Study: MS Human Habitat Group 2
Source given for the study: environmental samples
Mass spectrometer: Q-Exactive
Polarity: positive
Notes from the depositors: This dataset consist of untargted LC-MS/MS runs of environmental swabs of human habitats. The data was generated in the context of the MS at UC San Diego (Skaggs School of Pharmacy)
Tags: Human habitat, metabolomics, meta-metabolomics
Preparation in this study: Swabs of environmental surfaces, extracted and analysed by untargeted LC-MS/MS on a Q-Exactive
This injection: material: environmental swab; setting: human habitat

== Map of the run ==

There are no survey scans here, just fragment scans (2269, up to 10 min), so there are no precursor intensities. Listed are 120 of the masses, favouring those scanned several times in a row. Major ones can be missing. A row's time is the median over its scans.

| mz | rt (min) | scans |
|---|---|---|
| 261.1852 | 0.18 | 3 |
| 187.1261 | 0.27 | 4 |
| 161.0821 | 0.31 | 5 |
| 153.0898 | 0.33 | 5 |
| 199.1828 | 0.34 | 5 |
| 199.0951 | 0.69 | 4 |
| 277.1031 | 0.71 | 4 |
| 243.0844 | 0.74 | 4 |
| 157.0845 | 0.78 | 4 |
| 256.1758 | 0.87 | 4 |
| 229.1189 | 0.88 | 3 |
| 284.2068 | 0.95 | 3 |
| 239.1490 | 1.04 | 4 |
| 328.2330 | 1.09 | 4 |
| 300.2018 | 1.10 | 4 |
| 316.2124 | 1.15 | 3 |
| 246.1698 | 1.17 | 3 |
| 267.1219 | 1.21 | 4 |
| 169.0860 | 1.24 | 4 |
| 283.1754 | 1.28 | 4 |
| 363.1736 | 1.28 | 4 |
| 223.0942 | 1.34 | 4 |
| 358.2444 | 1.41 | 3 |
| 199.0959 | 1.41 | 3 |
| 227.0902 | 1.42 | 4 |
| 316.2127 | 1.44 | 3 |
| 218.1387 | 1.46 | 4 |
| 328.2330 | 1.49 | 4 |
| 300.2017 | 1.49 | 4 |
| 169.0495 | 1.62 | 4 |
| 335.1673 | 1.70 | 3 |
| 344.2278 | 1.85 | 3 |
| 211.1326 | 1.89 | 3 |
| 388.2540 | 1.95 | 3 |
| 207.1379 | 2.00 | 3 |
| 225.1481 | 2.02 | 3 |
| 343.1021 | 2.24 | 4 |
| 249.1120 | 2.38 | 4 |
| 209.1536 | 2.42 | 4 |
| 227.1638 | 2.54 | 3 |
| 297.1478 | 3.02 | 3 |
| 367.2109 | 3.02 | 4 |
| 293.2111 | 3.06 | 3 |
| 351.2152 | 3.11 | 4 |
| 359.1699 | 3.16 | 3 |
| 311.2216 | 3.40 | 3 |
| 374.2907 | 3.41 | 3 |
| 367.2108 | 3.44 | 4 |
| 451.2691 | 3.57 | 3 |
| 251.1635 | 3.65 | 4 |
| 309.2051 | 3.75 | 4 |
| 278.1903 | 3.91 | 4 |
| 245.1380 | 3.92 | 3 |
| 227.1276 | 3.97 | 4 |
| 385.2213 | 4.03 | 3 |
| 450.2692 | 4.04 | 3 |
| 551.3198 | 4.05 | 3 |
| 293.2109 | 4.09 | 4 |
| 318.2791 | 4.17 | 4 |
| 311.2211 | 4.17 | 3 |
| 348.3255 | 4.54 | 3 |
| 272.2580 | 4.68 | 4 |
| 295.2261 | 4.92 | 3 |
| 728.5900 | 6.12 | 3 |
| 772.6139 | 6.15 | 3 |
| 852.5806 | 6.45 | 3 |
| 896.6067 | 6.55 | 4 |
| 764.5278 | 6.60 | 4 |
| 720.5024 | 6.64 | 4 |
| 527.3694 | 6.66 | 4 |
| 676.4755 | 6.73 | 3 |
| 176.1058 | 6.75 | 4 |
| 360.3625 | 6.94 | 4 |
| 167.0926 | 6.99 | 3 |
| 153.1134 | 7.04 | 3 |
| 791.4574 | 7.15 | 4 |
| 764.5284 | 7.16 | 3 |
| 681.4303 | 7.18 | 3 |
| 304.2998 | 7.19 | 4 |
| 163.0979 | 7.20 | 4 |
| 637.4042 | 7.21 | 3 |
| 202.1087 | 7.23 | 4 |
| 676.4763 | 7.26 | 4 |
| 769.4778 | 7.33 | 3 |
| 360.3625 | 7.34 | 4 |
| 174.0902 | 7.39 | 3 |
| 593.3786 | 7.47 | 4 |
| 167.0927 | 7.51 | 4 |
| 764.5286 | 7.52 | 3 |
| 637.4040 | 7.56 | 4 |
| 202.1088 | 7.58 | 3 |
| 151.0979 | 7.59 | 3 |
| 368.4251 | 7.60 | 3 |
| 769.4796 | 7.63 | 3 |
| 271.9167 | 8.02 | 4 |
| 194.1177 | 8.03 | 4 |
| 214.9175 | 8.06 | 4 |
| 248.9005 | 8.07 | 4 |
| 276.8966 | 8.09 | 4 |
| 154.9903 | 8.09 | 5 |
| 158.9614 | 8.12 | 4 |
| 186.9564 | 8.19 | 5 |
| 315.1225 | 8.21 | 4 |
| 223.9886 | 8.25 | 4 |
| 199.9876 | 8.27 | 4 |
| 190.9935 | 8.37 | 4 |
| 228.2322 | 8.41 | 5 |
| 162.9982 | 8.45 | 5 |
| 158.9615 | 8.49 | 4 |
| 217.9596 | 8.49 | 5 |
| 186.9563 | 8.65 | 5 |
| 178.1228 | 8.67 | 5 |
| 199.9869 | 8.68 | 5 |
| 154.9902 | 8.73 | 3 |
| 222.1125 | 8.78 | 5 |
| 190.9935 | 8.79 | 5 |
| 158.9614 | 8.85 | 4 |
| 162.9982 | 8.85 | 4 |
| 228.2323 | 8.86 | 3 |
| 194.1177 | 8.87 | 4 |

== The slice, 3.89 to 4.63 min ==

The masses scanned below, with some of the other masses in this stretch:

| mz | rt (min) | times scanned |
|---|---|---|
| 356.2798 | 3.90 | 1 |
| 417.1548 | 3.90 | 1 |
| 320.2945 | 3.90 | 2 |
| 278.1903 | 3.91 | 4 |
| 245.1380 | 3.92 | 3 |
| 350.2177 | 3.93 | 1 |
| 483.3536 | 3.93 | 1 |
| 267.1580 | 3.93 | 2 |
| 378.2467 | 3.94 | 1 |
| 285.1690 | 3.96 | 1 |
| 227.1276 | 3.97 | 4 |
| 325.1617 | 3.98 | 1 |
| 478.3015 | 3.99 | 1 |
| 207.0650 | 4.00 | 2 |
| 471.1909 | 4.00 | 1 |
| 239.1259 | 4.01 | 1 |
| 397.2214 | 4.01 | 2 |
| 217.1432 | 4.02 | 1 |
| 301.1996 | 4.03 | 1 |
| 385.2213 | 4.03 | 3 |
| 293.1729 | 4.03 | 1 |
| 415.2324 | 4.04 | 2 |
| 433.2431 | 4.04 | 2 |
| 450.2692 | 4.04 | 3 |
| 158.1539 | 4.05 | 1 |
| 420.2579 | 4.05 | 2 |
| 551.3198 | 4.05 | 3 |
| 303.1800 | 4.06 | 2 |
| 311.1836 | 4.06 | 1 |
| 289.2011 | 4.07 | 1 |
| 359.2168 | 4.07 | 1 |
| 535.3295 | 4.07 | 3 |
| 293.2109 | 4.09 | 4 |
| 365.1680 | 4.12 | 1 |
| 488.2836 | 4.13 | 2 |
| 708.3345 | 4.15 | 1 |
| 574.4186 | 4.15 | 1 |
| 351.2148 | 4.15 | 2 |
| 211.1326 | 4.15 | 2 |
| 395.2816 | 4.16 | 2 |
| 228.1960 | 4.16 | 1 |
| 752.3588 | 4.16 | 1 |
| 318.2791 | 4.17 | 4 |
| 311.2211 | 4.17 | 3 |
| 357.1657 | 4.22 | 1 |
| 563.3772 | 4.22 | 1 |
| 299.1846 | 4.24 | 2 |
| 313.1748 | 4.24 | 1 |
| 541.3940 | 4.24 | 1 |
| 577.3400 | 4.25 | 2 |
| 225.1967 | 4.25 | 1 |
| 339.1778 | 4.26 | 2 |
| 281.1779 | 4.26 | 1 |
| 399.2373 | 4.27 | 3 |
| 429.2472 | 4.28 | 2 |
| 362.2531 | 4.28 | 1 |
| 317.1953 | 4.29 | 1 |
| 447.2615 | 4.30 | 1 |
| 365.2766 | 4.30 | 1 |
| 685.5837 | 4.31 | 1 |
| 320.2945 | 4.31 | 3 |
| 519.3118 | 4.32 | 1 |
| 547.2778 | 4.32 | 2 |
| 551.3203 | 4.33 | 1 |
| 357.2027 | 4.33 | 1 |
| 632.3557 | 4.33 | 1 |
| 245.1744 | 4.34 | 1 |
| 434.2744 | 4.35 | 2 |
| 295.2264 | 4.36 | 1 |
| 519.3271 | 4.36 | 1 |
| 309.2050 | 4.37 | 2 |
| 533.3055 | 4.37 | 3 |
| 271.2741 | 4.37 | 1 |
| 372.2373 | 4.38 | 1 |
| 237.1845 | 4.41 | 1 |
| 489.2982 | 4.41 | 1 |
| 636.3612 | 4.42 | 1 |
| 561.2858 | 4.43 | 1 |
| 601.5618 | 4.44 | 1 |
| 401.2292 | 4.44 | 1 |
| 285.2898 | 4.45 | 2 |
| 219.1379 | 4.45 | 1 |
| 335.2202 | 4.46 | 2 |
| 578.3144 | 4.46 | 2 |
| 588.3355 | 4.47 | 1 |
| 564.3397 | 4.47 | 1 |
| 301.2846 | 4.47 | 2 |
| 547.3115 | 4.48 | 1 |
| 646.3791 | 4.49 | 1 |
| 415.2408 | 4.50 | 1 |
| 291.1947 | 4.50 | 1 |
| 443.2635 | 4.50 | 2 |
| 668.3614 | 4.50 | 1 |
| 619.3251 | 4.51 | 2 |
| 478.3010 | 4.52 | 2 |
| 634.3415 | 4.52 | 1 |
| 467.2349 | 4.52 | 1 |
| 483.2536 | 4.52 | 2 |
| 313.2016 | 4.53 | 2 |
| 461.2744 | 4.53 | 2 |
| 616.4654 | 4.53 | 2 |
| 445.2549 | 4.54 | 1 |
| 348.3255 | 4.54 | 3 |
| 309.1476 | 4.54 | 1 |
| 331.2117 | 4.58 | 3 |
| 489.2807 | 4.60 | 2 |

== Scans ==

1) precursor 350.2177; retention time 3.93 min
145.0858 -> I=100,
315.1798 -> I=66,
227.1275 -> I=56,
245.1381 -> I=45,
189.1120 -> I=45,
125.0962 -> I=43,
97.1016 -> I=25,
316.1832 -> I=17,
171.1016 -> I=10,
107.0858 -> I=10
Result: Tentative composition C16H32NO7+.
Assigned peaks: 315.1798 C16H27O6+ (H2O + NH3 lost); 245.1381 C12H21O5+; 189.1120 C9H17O4+; 171.1016 C9H15O3+; 145.0858 C7H13O3+; 125.0962 C8H13O+; 107.0858 C8H11+; 97.1016 C7H13+

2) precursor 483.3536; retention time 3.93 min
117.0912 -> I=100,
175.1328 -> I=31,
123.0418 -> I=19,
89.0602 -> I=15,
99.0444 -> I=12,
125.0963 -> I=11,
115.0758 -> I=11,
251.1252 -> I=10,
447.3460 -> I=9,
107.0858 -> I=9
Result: [M+H]+ of C24H50O9; probably PPG (8), CC(O)COC(C)COC(C)COC(C)COC(C)COC(C)COC(C)COC(C)CO or a near isomer. A better scan would help confirm this.
Assigned peaks: 175.1328 C9H19O3+; 125.0963 C8H13O+; 117.0912 C6H13O2+; 115.0758 C6H11O2+; 107.0858 C8H11+; 99.0444 C5H7O2+; 89.0602 C4H9O2+
Candidates for C24H50O9 [M+H]+, with the chance of each: PPG (8), CC(O)COC(C)COC(C)COC(C)COC(C)COC(C)COC(C)COC(C)CO (45%); CC(O)COC(C)COC(C)COC(C)COCC(C)OCC(C)OCC(C)OCC(C)O (5%); OCCCOCCCOCCCOCCCOCCCOCCCOCCCOCCCO (4%); something else (46%)

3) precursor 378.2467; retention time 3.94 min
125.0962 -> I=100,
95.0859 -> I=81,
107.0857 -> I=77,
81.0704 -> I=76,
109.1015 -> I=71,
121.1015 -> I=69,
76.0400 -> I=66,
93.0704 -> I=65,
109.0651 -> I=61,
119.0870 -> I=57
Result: Tentative composition C18H36NO7+.
Assigned peaks: 125.0962 C8H13O+; 121.1015 C9H13+; 109.1015 C8H13+; 109.0651 C7H9O+; 107.0857 C8H11+; 95.0859 C7H11+; 93.0704 C7H9+; 81.0704 C6H9+

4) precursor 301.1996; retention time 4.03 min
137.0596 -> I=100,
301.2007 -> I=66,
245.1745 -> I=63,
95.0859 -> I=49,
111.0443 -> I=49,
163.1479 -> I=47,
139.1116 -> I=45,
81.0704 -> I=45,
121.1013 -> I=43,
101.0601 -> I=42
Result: Ion C16H29O5+, likely [M+H]+ of C16H28O5; structure open.
Assigned peaks: 301.2007 C16H29O5+ precursor; 245.1745 C13H25O4+ (C3H4O lost); 163.1479 C12H19+; 139.1116 C9H15O+; 137.0596 C8H9O2+; 121.1013 C9H13+; 111.0443 C6H7O2+; 101.0601 C5H9O2+; 95.0859 C7H11+; 81.0704 C6H9+
Candidates for C16H28O5 [M+H]+, with the chance of each: 13-(oxiran-2-ylmethoxy)-13-oxotridecanoic acid, O=C(O)CCCCCCCCCCCC(=O)OCC1CO1 (13%); 3-hydroxy-1,5-dioxacyclooctadecane-6,18-dione, O=C1CCCCCCCCCCCC(=O)OCC(O)CO1 (6%); something else (81%)

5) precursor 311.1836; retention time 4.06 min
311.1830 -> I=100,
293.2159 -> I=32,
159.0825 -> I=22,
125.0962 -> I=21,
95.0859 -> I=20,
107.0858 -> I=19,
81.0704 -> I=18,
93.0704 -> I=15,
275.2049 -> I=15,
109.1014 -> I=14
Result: Tentative composition C15H28NaO5+. Another ion of the same compound would help confirm this.
Assigned peaks: 311.1830 C15H28NaO5+ precursor; 125.0962 C8H13O+; 109.1014 C8H13+; 107.0858 C8H11+; 95.0859 C7H11+; 93.0704 C7H9+; 81.0704 C6H9+

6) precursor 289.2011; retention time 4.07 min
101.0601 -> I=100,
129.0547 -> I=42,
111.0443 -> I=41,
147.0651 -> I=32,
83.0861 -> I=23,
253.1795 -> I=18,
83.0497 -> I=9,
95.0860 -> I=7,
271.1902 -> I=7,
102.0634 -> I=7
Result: Tentatively 6-(9-hydroxynonoxy)-6-oxohexanoic acid, O=C(O)CCCCC(=O)OCCCCCCCCCO or a related isomer (C15H28O5, [M+H]+).
Assigned peaks: 271.1902 C15H27O4+ (H2O lost); 253.1795 C15H25O3+ (2 H2O lost); 147.0651 C6H11O4+; 129.0547 C6H9O3+; 111.0443 C6H7O2+; 101.0601 C5H9O2+; 95.0860 C7H11+; 83.0861 C6H11+; 83.0497 C5H7O+
Candidates for C15H28O5 [M+H]+, with the chance of each: 6-(9-hydroxynonoxy)-6-oxohexanoic acid, O=C(O)CCCCC(=O)OCCCCCCCCCO (37%); something else (63%)

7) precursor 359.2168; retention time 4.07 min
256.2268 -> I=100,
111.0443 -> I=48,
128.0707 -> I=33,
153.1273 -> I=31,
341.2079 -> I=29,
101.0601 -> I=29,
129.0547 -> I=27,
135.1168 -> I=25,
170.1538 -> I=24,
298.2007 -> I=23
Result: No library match. Ranked ion formulas (unconfirmed): C17H31N2O6+, score 0.89. If right, neutral C17H30N2O6, [M+H]+. Under C17H31N2O6+: fragment formulas: 341.2079 C17H29N2O5+, 298.2007 C16H28NO4+, 256.2268 C15H30NO2+, 170.1538 C10H20NO+, 153.1273 C10H17O+, 135.1168 C10H15+, 129.0547 C6H9O3+, 128.0707 C6H10NO2+, 111.0443 C6H7O2+, 101.0601 C5H9O2+. Losses from the precursor: H2O to 341.2079.

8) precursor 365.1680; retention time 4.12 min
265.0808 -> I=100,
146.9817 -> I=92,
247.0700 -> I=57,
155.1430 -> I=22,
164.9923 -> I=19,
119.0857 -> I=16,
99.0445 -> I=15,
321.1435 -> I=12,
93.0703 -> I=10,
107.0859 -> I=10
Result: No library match. Formula: undetermined. Low-mass fragments fit 119.0857 C9H11+, 107.0859 C8H11+, 99.0445 C5H7O2+, 93.0703 C7H9+.

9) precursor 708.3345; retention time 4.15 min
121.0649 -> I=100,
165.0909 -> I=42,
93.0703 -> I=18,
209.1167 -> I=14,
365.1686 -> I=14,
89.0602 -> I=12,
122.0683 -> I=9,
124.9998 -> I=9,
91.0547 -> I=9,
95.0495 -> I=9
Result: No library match. Formula: undetermined. Low-mass fragments fit 95.0495 C6H7O+, 93.0703 C7H9+, 91.0547 C7H7+, 89.0602 C4H9O2+.

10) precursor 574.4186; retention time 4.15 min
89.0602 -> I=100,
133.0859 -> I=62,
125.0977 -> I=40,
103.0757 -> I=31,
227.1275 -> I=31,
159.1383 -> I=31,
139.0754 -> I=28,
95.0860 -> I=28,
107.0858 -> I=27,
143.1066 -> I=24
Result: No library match. Formula: undetermined. Low-mass fragments fit 159.1383 C9H19O2+, 107.0858 C8H11+, 103.0757 C5H11O2+, 95.0860 C7H11+, 89.0602 C4H9O2+.

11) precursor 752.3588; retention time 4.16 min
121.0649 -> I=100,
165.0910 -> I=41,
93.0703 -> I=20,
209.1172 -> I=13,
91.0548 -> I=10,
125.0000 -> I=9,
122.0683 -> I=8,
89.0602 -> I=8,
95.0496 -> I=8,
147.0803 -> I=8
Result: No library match. Formula: undetermined. Low-mass fragments fit 121.0649 C8H9O+, 95.0496 C6H7O+, 93.0703 C7H9+, 91.0548 C7H7+, 89.0602 C4H9O2+.

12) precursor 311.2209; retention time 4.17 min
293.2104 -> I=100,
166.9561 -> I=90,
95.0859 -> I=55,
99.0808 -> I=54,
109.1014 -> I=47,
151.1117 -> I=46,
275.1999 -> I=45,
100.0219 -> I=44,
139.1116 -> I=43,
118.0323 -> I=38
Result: Tentative composition C18H31O4+.
Assigned peaks: 293.2104 C18H29O3+ (H2O lost); 275.1999 C18H27O2+ (2 H2O lost); 151.1117 C10H15O+; 139.1116 C9H15O+; 109.1014 C8H13+; 99.0808 C6H11O+; 95.0859 C7H11+

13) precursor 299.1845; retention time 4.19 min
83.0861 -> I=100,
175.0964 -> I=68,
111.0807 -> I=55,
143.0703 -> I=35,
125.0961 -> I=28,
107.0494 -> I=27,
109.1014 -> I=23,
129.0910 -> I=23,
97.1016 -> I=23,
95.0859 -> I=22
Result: Tentative composition C16H27O5+.
Assigned peaks: 175.0964 C8H15O4+; 143.0703 C7H11O3+; 129.0910 C7H13O2+; 125.0961 C8H13O+; 111.0807 C7H11O+; 109.1014 C8H13+; 107.0494 C7H7O+; 97.1016 C7H13+; 95.0859 C7H11+; 83.0861 C6H11+

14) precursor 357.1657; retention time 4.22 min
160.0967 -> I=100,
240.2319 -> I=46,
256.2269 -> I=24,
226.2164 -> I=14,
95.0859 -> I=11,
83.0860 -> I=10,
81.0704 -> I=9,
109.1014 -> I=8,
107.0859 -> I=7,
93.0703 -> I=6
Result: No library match. Formula: undetermined. Low-mass fragments fit 109.1014 C8H13+, 107.0859 C8H11+, 95.0859 C7H11+, 93.0703 C7H9+, 83.0860 C6H11+, 81.0704 C6H9+.

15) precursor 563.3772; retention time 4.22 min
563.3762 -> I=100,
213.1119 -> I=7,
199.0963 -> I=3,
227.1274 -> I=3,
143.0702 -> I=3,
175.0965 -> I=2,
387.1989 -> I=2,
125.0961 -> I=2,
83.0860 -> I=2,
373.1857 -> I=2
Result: Likely PPG (9), CC(O)COC(C)COC(C)COC(C)COC(C)COC(C)COC(C)COC(C)COC(C)CO (C27H56O10, [M+Na]+). Another ion of the same compound would help confirm this.
Assigned peaks: 563.3762 C27H56NaO10+ precursor; 227.1274 C12H19O4+; 213.1119 C11H17O4+; 199.0963 C10H15O4+; 175.0965 C8H15O4+; 143.0702 C7H11O3+; 125.0961 C8H13O+; 83.0860 C6H11+

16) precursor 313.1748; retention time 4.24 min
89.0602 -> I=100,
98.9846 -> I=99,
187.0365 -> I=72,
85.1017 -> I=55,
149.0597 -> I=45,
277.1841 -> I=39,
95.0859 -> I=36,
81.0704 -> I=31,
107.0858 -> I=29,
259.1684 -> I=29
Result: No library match. Formula: undetermined. Low-mass fragments fit 107.0858 C8H11+, 95.0859 C7H11+, 89.0602 C4H9O2+, 85.1017 C6H13+, 81.0704 C6H9+.

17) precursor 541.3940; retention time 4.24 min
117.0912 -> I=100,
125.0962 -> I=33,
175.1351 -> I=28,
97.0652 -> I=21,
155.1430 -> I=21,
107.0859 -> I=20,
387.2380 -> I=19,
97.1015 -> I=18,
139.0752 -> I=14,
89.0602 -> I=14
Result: Appears at about the same time as scan 15, and the two masses fit one molecule, C27H56O10, as [M+Na]+ there and [M+H]+ here. Going by this scan only: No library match. Formula: undetermined. Low-mass fragments fit 117.0912 C6H13O2+, 107.0859 C8H11+, 97.1015 C7H13+, 97.0652 C6H9O+, 89.0602 C4H9O2+.

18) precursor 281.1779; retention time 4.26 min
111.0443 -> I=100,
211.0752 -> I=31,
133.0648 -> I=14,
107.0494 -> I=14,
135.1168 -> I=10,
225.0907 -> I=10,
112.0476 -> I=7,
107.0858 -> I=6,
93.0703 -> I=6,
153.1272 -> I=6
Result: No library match. Formula: undetermined. Low-mass fragments fit 135.1168 C10H15+, 107.0858 C8H11+, 93.0703 C7H9+.

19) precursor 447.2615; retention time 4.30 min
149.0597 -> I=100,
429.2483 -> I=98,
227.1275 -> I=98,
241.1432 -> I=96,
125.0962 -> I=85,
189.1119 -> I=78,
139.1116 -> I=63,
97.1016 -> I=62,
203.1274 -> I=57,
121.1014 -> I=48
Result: Tentative composition C22H39O9+.
Assigned peaks: 429.2483 C22H37O8+ (H2O lost); 241.1432 C13H21O4+; 227.1275 C12H19O4+; 203.1274 C10H19O4+; 189.1119 C9H17O4+; 149.0597 C9H9O2+; 139.1116 C9H15O+; 125.0962 C8H13O+; 121.1014 C9H13+; 97.1016 C7H13+

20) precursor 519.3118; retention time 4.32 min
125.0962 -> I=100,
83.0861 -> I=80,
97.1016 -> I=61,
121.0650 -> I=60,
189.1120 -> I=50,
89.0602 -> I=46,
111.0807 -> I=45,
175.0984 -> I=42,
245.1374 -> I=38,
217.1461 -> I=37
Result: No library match. Formula: undetermined. Low-mass fragments fit 121.0650 C8H9O+, 111.0807 C7H11O+, 97.1016 C7H13+, 89.0602 C4H9O2+, 83.0861 C6H11+.

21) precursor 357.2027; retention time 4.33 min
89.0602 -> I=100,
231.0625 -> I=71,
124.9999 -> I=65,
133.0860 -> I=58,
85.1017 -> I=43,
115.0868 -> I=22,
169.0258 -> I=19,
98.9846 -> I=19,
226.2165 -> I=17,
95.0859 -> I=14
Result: Tentative composition C20H30NaO4+. Another ion of the same compound would help confirm this.
Assigned peaks: 231.0625 C11H12NaO4+; 169.0258 C9H6NaO2+; 95.0859 C7H11+; 85.1017 C6H13+

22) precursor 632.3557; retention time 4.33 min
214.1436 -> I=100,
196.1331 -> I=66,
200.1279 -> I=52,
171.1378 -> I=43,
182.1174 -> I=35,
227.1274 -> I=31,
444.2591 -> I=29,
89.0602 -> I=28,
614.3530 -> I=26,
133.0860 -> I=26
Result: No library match. Ranked ion formulas (unconfirmed): C31H55NO10P+, score 0.25. Low-mass fragments fit 89.0602 C4H9O2+.

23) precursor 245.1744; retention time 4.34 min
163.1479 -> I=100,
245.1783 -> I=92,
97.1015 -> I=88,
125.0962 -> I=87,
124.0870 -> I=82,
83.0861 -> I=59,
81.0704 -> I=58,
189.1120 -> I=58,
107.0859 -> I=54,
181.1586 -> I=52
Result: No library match. Formula: undetermined. Losses from the precursor: C4H8 to 189.1120, CH2O2 + H2O to 181.1586. Low-mass fragments fit 125.0962 C8H13O+, 124.0870 C6H10N3+, 97.1015 C7H13+, 83.0861 C6H11+, 81.0704 C6H9+.

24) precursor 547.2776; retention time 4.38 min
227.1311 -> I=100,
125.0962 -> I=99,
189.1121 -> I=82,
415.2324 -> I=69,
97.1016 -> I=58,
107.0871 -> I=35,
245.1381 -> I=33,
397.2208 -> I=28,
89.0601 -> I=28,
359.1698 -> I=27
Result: Ion C26H43O12+, likely [M+H]+ of C26H42O12; structure open. A better scan would help confirm this.
Assigned peaks: 415.2324 C21H35O8+; 397.2208 C21H33O7+; 359.1698 C17H27O8+; 245.1381 C12H21O5+; 189.1121 C9H17O4+; 125.0962 C8H13O+; 97.1016 C7H13+; 89.0601 C4H9O2+
Candidates for C26H42O12 [M+H]+, with the chance of each: O=C(O)CCCCC(=O)OCCCCOC(=O)CCCCC(=O)OCCCCOC(=O)CCCCC(=O)O (in silico) (12%); something else (88%)

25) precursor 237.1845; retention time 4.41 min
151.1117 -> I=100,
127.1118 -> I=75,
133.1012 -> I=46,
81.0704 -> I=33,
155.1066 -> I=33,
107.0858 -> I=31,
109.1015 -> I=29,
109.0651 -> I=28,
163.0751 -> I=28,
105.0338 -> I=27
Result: Composition C15H25O2+; not identified further.
Assigned peaks: 155.1066 C9H15O2+ (C6H10 lost); 151.1117 C10H15O+ (C5H10O lost); 127.1118 C8H15O+; 109.1015 C8H13+; 109.0651 C7H9O+; 107.0858 C8H11+; 105.0338 C7H5O+; 81.0704 C6H9+

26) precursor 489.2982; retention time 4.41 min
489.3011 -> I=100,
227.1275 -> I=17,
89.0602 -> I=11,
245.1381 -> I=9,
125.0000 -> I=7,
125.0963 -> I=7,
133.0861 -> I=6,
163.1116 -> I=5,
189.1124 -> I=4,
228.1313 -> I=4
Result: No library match. Formula: undetermined. Low-mass fragments fit 125.0963 C8H13O+, 89.0602 C4H9O2+.

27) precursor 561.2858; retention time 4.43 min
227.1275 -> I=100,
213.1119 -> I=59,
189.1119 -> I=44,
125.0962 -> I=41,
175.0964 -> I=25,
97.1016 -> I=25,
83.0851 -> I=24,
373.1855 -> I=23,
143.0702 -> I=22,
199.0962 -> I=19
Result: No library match. Formula: undetermined. Low-mass fragments fit 97.1016 C7H13+, 83.0851 C6H11+.

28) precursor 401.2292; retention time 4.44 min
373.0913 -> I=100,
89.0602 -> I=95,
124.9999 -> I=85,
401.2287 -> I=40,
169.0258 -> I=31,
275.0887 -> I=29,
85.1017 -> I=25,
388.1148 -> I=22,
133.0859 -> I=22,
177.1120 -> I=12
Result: Tentative composition C17H38O8P+. Likely class: Organic phosphoric acids and derivatives.
Assigned peaks: 401.2287 C17H38O8P+ precursor; 275.0887 C8H20O8P+; 177.1120 C8H17O4+; 169.0258 C4H10O5P+; 124.9999 C2H6O4P+; 89.0602 C4H9O2+; 85.1017 C6H13+

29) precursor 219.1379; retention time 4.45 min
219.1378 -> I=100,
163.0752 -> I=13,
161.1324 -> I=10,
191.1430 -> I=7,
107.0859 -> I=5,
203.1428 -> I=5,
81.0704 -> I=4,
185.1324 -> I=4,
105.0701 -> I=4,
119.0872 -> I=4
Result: Composition C14H19O2+; not identified further.
Assigned peaks: 219.1378 C14H19O2+ precursor; 191.1430 C13H19O+ (CO lost); 163.0752 C10H11O2+ (C4H8 lost); 161.1324 C12H17+ (C2H2O2 lost); 107.0859 C8H11+; 105.0701 C8H9+; 81.0704 C6H9+

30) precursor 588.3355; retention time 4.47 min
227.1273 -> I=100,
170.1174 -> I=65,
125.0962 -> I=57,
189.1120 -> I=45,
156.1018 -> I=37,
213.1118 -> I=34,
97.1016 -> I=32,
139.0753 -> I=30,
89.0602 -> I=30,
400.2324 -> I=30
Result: Tentative composition C29H50NO11+.
Assigned peaks: 400.2324 C20H34NO7+; 227.1273 C12H19O4+; 213.1118 C11H17O4+; 189.1120 C9H17O4+; 170.1174 C9H16NO2+; 156.1018 C8H14NO2+; 139.0753 C8H11O2+; 125.0962 C8H13O+; 97.1016 C7H13+; 89.0602 C4H9O2+

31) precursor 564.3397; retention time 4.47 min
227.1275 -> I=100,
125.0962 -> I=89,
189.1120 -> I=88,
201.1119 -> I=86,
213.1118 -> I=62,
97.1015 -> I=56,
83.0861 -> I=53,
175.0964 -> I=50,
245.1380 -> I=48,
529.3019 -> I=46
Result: Composition C27H50NO11+; not identified further.
Assigned peaks: 529.3019 C27H45O10+ (H2O + NH3 lost); 245.1380 C12H21O5+; 227.1275 C12H19O4+; 213.1118 C11H17O4+; 201.1119 C10H17O4+; 189.1120 C9H17O4+; 175.0964 C8H15O4+; 125.0962 C8H13O+; 97.1015 C7H13+; 83.0861 C6H11+

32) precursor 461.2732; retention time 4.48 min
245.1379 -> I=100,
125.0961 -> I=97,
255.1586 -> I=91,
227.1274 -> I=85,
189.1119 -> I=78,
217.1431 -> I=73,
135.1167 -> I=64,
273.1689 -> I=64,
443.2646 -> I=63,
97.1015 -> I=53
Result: Tentative composition C23H41O9+.
Assigned peaks: 443.2646 C23H39O8+ (H2O lost); 273.1689 C14H25O5+; 255.1586 C14H23O4+; 245.1379 C12H21O5+; 227.1274 C12H19O4+; 217.1431 C11H21O4+; 189.1119 C9H17O4+; 135.1167 C10H15+; 125.0961 C8H13O+; 97.1015 C7H13+

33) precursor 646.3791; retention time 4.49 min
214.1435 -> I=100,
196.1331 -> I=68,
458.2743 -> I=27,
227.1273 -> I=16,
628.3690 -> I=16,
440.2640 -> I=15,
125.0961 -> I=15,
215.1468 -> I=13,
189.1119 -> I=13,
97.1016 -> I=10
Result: Ion C32H56NO12+, likely [M+H]+ of C32H55NO12; structure open. Likely class: Glycerolipids.
Assigned peaks: 628.3690 C32H54NO11+ (H2O lost); 458.2743 C23H40NO8+; 440.2640 C23H38NO7+; 227.1273 C12H19O4+; 214.1435 C11H20NO3+; 196.1331 C11H18NO2+; 189.1119 C9H17O4+; 125.0961 C8H13O+; 97.1016 C7H13+

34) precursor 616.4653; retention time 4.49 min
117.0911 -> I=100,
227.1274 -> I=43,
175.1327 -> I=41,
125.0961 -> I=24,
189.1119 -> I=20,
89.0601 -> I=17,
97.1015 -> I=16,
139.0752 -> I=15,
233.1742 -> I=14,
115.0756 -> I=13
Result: [M+NH4]+ of C30H62O11; probably PPG (10), CC(O)COC(C)COC(C)COC(C)COC(C)COC(C)COC(C)COC(C)COC(C)COC(C)CO or a near isomer. Likely class: Organooxygen compounds. A better scan would help confirm this.
Assigned peaks: 233.1742 C12H25O4+; 227.1274 C12H19O4+; 189.1119 C9H17O4+; 175.1327 C9H19O3+; 139.0752 C8H11O2+; 125.0961 C8H13O+; 117.0911 C6H13O2+; 115.0756 C6H11O2+; 97.1015 C7H13+; 89.0601 C4H9O2+
Candidates for C30H62O11 [M+NH4]+, with the chance of each: PPG (10), CC(O)COC(C)COC(C)COC(C)COC(C)COC(C)COC(C)COC(C)COC(C)COC(C)CO (38%); CC(O)COC(C)COC(C)COC(C)COC(C)COCC(C)OCC(C)OCC(C)OCC(C)OCC(C)O (4%); something else (58%)

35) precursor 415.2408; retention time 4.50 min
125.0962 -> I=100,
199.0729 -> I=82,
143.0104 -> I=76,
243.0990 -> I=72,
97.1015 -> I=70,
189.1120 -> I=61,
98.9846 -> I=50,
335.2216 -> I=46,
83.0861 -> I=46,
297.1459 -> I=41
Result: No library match. Formula: undetermined. Low-mass fragments fit 97.1015 C7H13+, 83.0861 C6H11+.

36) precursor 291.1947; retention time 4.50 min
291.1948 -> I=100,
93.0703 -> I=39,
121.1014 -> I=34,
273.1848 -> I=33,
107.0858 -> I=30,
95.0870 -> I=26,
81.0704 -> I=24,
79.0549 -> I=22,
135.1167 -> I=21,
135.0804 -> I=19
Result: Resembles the [M+H]+ spectrum of FA 18:4 (m/z 277.2162); the precursor differs by +O -H2. (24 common, 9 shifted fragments) So [M+H]+ of C18H26O3. The formula is firmer than the structure.
Assigned peaks: 291.1948 C18H27O3+ precursor; 273.1848 C18H25O2+ (H2O lost); 135.1167 C10H15+; 135.0804 C9H11O+; 121.1014 C9H13+; 107.0858 C8H11+; 93.0703 C7H9+; 81.0704 C6H9+; 79.0549 C6H7+

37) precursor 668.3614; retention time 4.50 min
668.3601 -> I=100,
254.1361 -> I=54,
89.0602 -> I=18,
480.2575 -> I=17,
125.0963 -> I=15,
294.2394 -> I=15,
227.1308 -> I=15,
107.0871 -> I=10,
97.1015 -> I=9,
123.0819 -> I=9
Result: Appears at about the same time as scan 33, and together they fit one molecule, C32H55NO12, as [M+H]+ there and [M+Na]+ here. So this ion is probably C32H55NNaO12+.
Assigned peaks: 668.3601 C32H55NNaO12+ precursor; 294.2394 C16H33NNaO2+; 254.1361 C11H21NNaO4+; 227.1308 C15H17NO+•; 125.0963 C8H13O+; 97.1015 C7H13+; 89.0602 C4H9O2+

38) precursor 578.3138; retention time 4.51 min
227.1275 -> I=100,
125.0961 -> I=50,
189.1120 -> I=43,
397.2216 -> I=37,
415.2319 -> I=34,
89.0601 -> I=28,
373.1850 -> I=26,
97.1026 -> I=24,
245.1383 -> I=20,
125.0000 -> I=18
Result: Tentative composition C27H48NO12+.
Assigned peaks: 415.2319 C21H35O8+; 397.2216 C21H33O7+; 373.1850 C18H29O8+; 245.1383 C12H21O5+; 227.1275 C12H19O4+; 189.1120 C9H17O4+; 125.0961 C8H13O+; 89.0601 C4H9O2+

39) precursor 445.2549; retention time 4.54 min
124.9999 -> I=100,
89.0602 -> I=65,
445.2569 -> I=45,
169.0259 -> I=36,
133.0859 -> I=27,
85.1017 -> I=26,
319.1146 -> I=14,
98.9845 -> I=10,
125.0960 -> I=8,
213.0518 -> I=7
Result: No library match. Ranked ion formulas (unconfirmed): C24H38NaO6+, score 0.11. Low-mass fragments fit 89.0602 C4H9O2+, 85.1017 C6H13+.

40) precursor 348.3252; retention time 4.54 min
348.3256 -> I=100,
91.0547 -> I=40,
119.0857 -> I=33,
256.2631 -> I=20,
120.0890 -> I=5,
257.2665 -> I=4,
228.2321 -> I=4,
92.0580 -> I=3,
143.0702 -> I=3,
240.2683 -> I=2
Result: Composition C23H42NO+; not identified further. Likely class: Benzene and substituted derivatives.
Assigned peaks: 348.3256 C23H42NO+ precursor; 256.2631 C16H34NO+ (C7H8 lost); 240.2683 C16H34N+; 228.2321 C14H30NO+; 119.0857 C9H11+; 91.0547 C7H7+

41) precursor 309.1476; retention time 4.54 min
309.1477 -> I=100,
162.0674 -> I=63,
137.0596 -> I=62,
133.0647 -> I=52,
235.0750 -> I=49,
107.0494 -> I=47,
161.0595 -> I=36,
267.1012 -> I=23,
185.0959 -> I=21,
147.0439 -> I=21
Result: Composition C20H21O3+; not identified further.
Assigned peaks: 309.1477 C20H21O3+ precursor; 267.1012 C17H15O3+ (C3H6 lost); 235.0750 C16H11O2+ (C4H10O lost); 185.0959 C13H13O+; 162.0674 C10H10O2+•; 161.0595 C10H9O2+; 147.0439 C9H7O2+; 137.0596 C8H9O2+; 133.0647 C9H9O+; 107.0494 C7H7O+

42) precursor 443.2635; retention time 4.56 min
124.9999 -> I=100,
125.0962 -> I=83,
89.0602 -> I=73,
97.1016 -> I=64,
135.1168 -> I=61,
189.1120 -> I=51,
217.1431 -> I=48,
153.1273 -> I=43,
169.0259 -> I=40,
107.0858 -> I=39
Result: Composition C23H39O8+; not identified further. May be an in-source fragment.
Assigned peaks: 217.1431 C11H21O4+; 189.1120 C9H17O4+; 153.1273 C10H17O+; 135.1168 C10H15+; 125.0962 C8H13O+; 107.0858 C8H11+; 97.1016 C7H13+; 89.0602 C4H9O2+

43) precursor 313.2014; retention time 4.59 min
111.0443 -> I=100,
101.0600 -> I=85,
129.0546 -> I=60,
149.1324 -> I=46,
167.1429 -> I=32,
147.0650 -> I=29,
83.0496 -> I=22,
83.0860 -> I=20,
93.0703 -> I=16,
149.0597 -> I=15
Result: Composition C17H29O5+; not identified further.
Assigned peaks: 167.1429 C11H19O+; 149.1324 C11H17+; 149.0597 C9H9O2+; 147.0650 C6H11O4+; 129.0546 C6H9O3+; 111.0443 C6H7O2+; 101.0600 C5H9O2+; 93.0703 C7H9+; 83.0860 C6H11+; 83.0496 C5H7O+

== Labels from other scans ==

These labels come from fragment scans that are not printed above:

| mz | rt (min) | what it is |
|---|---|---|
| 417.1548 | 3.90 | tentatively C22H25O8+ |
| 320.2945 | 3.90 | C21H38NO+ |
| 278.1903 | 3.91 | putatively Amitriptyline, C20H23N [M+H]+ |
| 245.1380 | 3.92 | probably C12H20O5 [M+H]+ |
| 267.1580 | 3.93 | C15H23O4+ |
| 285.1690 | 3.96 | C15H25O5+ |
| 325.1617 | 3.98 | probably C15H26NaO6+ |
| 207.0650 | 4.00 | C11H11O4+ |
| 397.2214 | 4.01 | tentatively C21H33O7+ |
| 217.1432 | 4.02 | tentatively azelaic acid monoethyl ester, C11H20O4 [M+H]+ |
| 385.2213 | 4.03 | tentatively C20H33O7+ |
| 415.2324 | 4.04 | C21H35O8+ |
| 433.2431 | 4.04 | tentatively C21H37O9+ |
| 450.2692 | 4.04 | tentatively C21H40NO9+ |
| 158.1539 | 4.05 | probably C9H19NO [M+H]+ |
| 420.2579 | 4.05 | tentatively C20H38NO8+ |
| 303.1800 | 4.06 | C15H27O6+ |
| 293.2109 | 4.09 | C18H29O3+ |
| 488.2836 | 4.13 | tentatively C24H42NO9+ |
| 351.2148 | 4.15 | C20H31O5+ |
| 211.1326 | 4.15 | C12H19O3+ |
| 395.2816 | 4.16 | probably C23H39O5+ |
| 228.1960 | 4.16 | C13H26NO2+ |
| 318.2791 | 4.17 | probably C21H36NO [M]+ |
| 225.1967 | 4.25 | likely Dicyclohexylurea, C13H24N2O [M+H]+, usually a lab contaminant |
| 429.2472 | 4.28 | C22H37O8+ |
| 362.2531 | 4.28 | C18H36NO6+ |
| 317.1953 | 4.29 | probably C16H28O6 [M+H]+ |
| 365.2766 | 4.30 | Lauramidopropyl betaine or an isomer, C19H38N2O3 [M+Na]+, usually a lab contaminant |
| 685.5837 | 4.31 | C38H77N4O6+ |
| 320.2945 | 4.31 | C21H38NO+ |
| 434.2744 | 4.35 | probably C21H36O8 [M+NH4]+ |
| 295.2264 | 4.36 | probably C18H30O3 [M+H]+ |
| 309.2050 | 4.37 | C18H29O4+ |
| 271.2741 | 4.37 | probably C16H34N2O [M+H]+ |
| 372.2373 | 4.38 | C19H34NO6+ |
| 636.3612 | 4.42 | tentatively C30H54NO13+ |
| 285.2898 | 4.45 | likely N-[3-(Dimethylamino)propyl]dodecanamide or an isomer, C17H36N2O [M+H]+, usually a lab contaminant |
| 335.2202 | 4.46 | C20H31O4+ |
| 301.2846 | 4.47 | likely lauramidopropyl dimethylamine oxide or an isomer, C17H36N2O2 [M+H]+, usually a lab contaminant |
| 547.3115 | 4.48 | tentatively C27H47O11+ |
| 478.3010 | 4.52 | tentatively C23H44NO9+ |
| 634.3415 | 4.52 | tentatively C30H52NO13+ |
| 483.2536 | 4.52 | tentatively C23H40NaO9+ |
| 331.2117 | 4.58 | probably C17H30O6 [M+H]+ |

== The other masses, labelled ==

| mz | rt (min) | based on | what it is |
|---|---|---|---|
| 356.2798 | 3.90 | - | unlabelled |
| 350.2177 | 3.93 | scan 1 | tentatively C16H32NO7+ |
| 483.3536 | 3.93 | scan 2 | likely PPG (8) or an isomer, C24H50O9 [M+H]+, usually a lab contaminant |
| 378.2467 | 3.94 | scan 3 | tentatively C18H36NO7+ |
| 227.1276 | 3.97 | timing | probably [M+H-H2O]+ of the molecule that gives 245.1380 (C12H20O5) |
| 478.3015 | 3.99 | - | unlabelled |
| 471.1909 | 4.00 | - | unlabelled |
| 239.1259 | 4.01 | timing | probably [M+Na]+ of the molecule that gives 217.1432 (tentatively azelaic acid monoethyl ester) |
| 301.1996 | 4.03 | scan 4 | probably C16H28O5 [M+H]+ |
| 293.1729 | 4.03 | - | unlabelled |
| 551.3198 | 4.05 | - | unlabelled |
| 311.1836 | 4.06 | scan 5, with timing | probably [M+Na]+ of the molecule that gives 289.2011 (tentatively 6-(9-hydroxynonoxy)-6-oxohexanoic acid or an isomer), usually a lab contaminant |
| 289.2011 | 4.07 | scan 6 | tentatively 6-(9-hydroxynonoxy)-6-oxohexanoic acid or an isomer, C15H28O5 [M+H]+, usually a lab contaminant |
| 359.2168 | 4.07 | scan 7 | unlabelled |
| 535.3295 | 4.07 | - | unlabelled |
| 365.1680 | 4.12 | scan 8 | unlabelled |
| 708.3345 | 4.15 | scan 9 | unlabelled |
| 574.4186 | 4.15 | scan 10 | unlabelled |
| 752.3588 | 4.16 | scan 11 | unlabelled |
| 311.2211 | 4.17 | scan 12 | tentatively C18H31O4+ |
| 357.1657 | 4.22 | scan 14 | unlabelled |
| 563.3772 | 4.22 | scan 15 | likely PPG (9), C27H56O10 [M+Na]+, usually a lab contaminant |
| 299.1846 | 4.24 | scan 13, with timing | probably [M+H-H2O]+ of the molecule that gives 317.1953 (C16H28O6) |
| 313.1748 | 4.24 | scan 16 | unlabelled |
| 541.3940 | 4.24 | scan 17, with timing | probably [M+H]+ of the molecule that gives 563.3772 (likely PPG (9)), usually a lab contaminant |
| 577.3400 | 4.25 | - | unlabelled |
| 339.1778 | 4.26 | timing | probably [M+Na]+ of the molecule that gives 317.1953 (C16H28O6) |
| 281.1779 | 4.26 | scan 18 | unlabelled |
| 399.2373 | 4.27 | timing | probably [M+H-H2O]+ of the molecule that gives 434.2744 (C21H36O8) |
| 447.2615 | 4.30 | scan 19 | tentatively C22H39O9+ |
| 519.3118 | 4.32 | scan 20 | unlabelled |
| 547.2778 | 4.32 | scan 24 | probably C26H42O12 [M+H]+ |
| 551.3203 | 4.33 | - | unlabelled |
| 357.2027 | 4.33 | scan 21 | tentatively C20H30NaO4+, in a PEG-type series, so probably a contaminant |
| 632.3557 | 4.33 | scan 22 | unlabelled |
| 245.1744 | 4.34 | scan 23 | unlabelled |
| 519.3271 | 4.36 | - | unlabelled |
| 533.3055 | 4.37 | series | probably an ethoxylated polymer, one of a series with steps of C2H4O |
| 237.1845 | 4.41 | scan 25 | C15H25O2+ |
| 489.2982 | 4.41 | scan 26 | unlabelled |
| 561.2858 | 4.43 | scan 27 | unlabelled |
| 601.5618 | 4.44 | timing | probably [2M+H]+ of the molecule that gives 301.2846 (likely lauramidopropyl dimethylamine oxide or an isomer), usually a lab contaminant |
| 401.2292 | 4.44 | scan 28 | tentatively C17H38O8P+, in a PEG-type series, so probably a contaminant |
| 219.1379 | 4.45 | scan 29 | C14H19O2+ |
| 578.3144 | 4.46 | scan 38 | tentatively C27H48NO12+ |
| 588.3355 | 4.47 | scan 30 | tentatively C29H50NO11+ |
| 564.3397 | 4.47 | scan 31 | C27H50NO11+ |
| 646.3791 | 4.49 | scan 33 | probably C32H55NO12 [M+H]+ |
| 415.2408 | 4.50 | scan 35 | unlabelled |
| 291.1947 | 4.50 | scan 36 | probably C18H26O3 [M+H]+ |
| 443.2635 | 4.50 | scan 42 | probably C23H39O8+ |
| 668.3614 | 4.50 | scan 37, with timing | probably [M+Na]+ of the molecule that gives 646.3791 (C32H55NO12) |
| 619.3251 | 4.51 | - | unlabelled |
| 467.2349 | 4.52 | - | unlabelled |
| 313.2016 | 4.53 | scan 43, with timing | probably [M+H-H2O]+ of the molecule that gives 331.2117 (C17H30O6) |
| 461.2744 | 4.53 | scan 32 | tentatively C23H41O9+ |
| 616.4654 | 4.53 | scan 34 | likely PPG (10) or an isomer, C30H62O11 [M+NH4]+, usually a lab contaminant |
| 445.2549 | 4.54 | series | probably an ethoxylated polymer, one of a series with steps of C2H4O |
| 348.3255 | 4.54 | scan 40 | C23H42NO+ |
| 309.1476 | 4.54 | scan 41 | C20H21O3+ |
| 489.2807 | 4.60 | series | probably an ethoxylated polymer, one of a series with steps of C2H4O |

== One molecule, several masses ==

- At 3.92 min, 2 masses probably come from one molecule, C12H20O5: 245.1380 [M+H]+ and 227.1276 [M+H-H2O]+.
- At 4.02 min, 2 masses probably come from one molecule, tentatively azelaic acid monoethyl ester (C11H20O4): 217.1432 [M+H]+ and 239.1259 [M+Na]+.
- At 4.07 min, 2 masses probably come from one molecule, tentatively 6-(9-hydroxynonoxy)-6-oxohexanoic acid or an isomer (C15H28O5), usually a lab contaminant: 289.2011 [M+H]+ and 311.1836 [M+Na]+.
- At 4.22 min, 2 masses probably come from one molecule, likely PPG (9) (C27H56O10), usually a lab contaminant: 563.3772 [M+Na]+ and 541.3940 [M+H]+.
- At 4.29 min, 3 masses probably come from one molecule, C16H28O6: 317.1953 [M+H]+, 339.1778 [M+Na]+ and 299.1846 [M+H-H2O]+.
- At 4.35 min, 2 masses probably come from one molecule, C21H36O8: 434.2744 [M+NH4]+ and 399.2373 [M+H-H2O]+.
- At 4.47 min, 2 masses probably come from one molecule, likely lauramidopropyl dimethylamine oxide or an isomer (C17H36N2O2), usually a lab contaminant: 301.2846 [M+H]+ and 601.5618 [2M+H]+.
- At 4.49 min, 2 masses probably come from one molecule, C32H55NO12: 646.3791 [M+H]+ and 668.3614 [M+Na]+.
- At 4.58 min, 2 masses probably come from one molecule, C17H30O6: 331.2117 [M+H]+ and 313.2016 [M+H-H2O]+.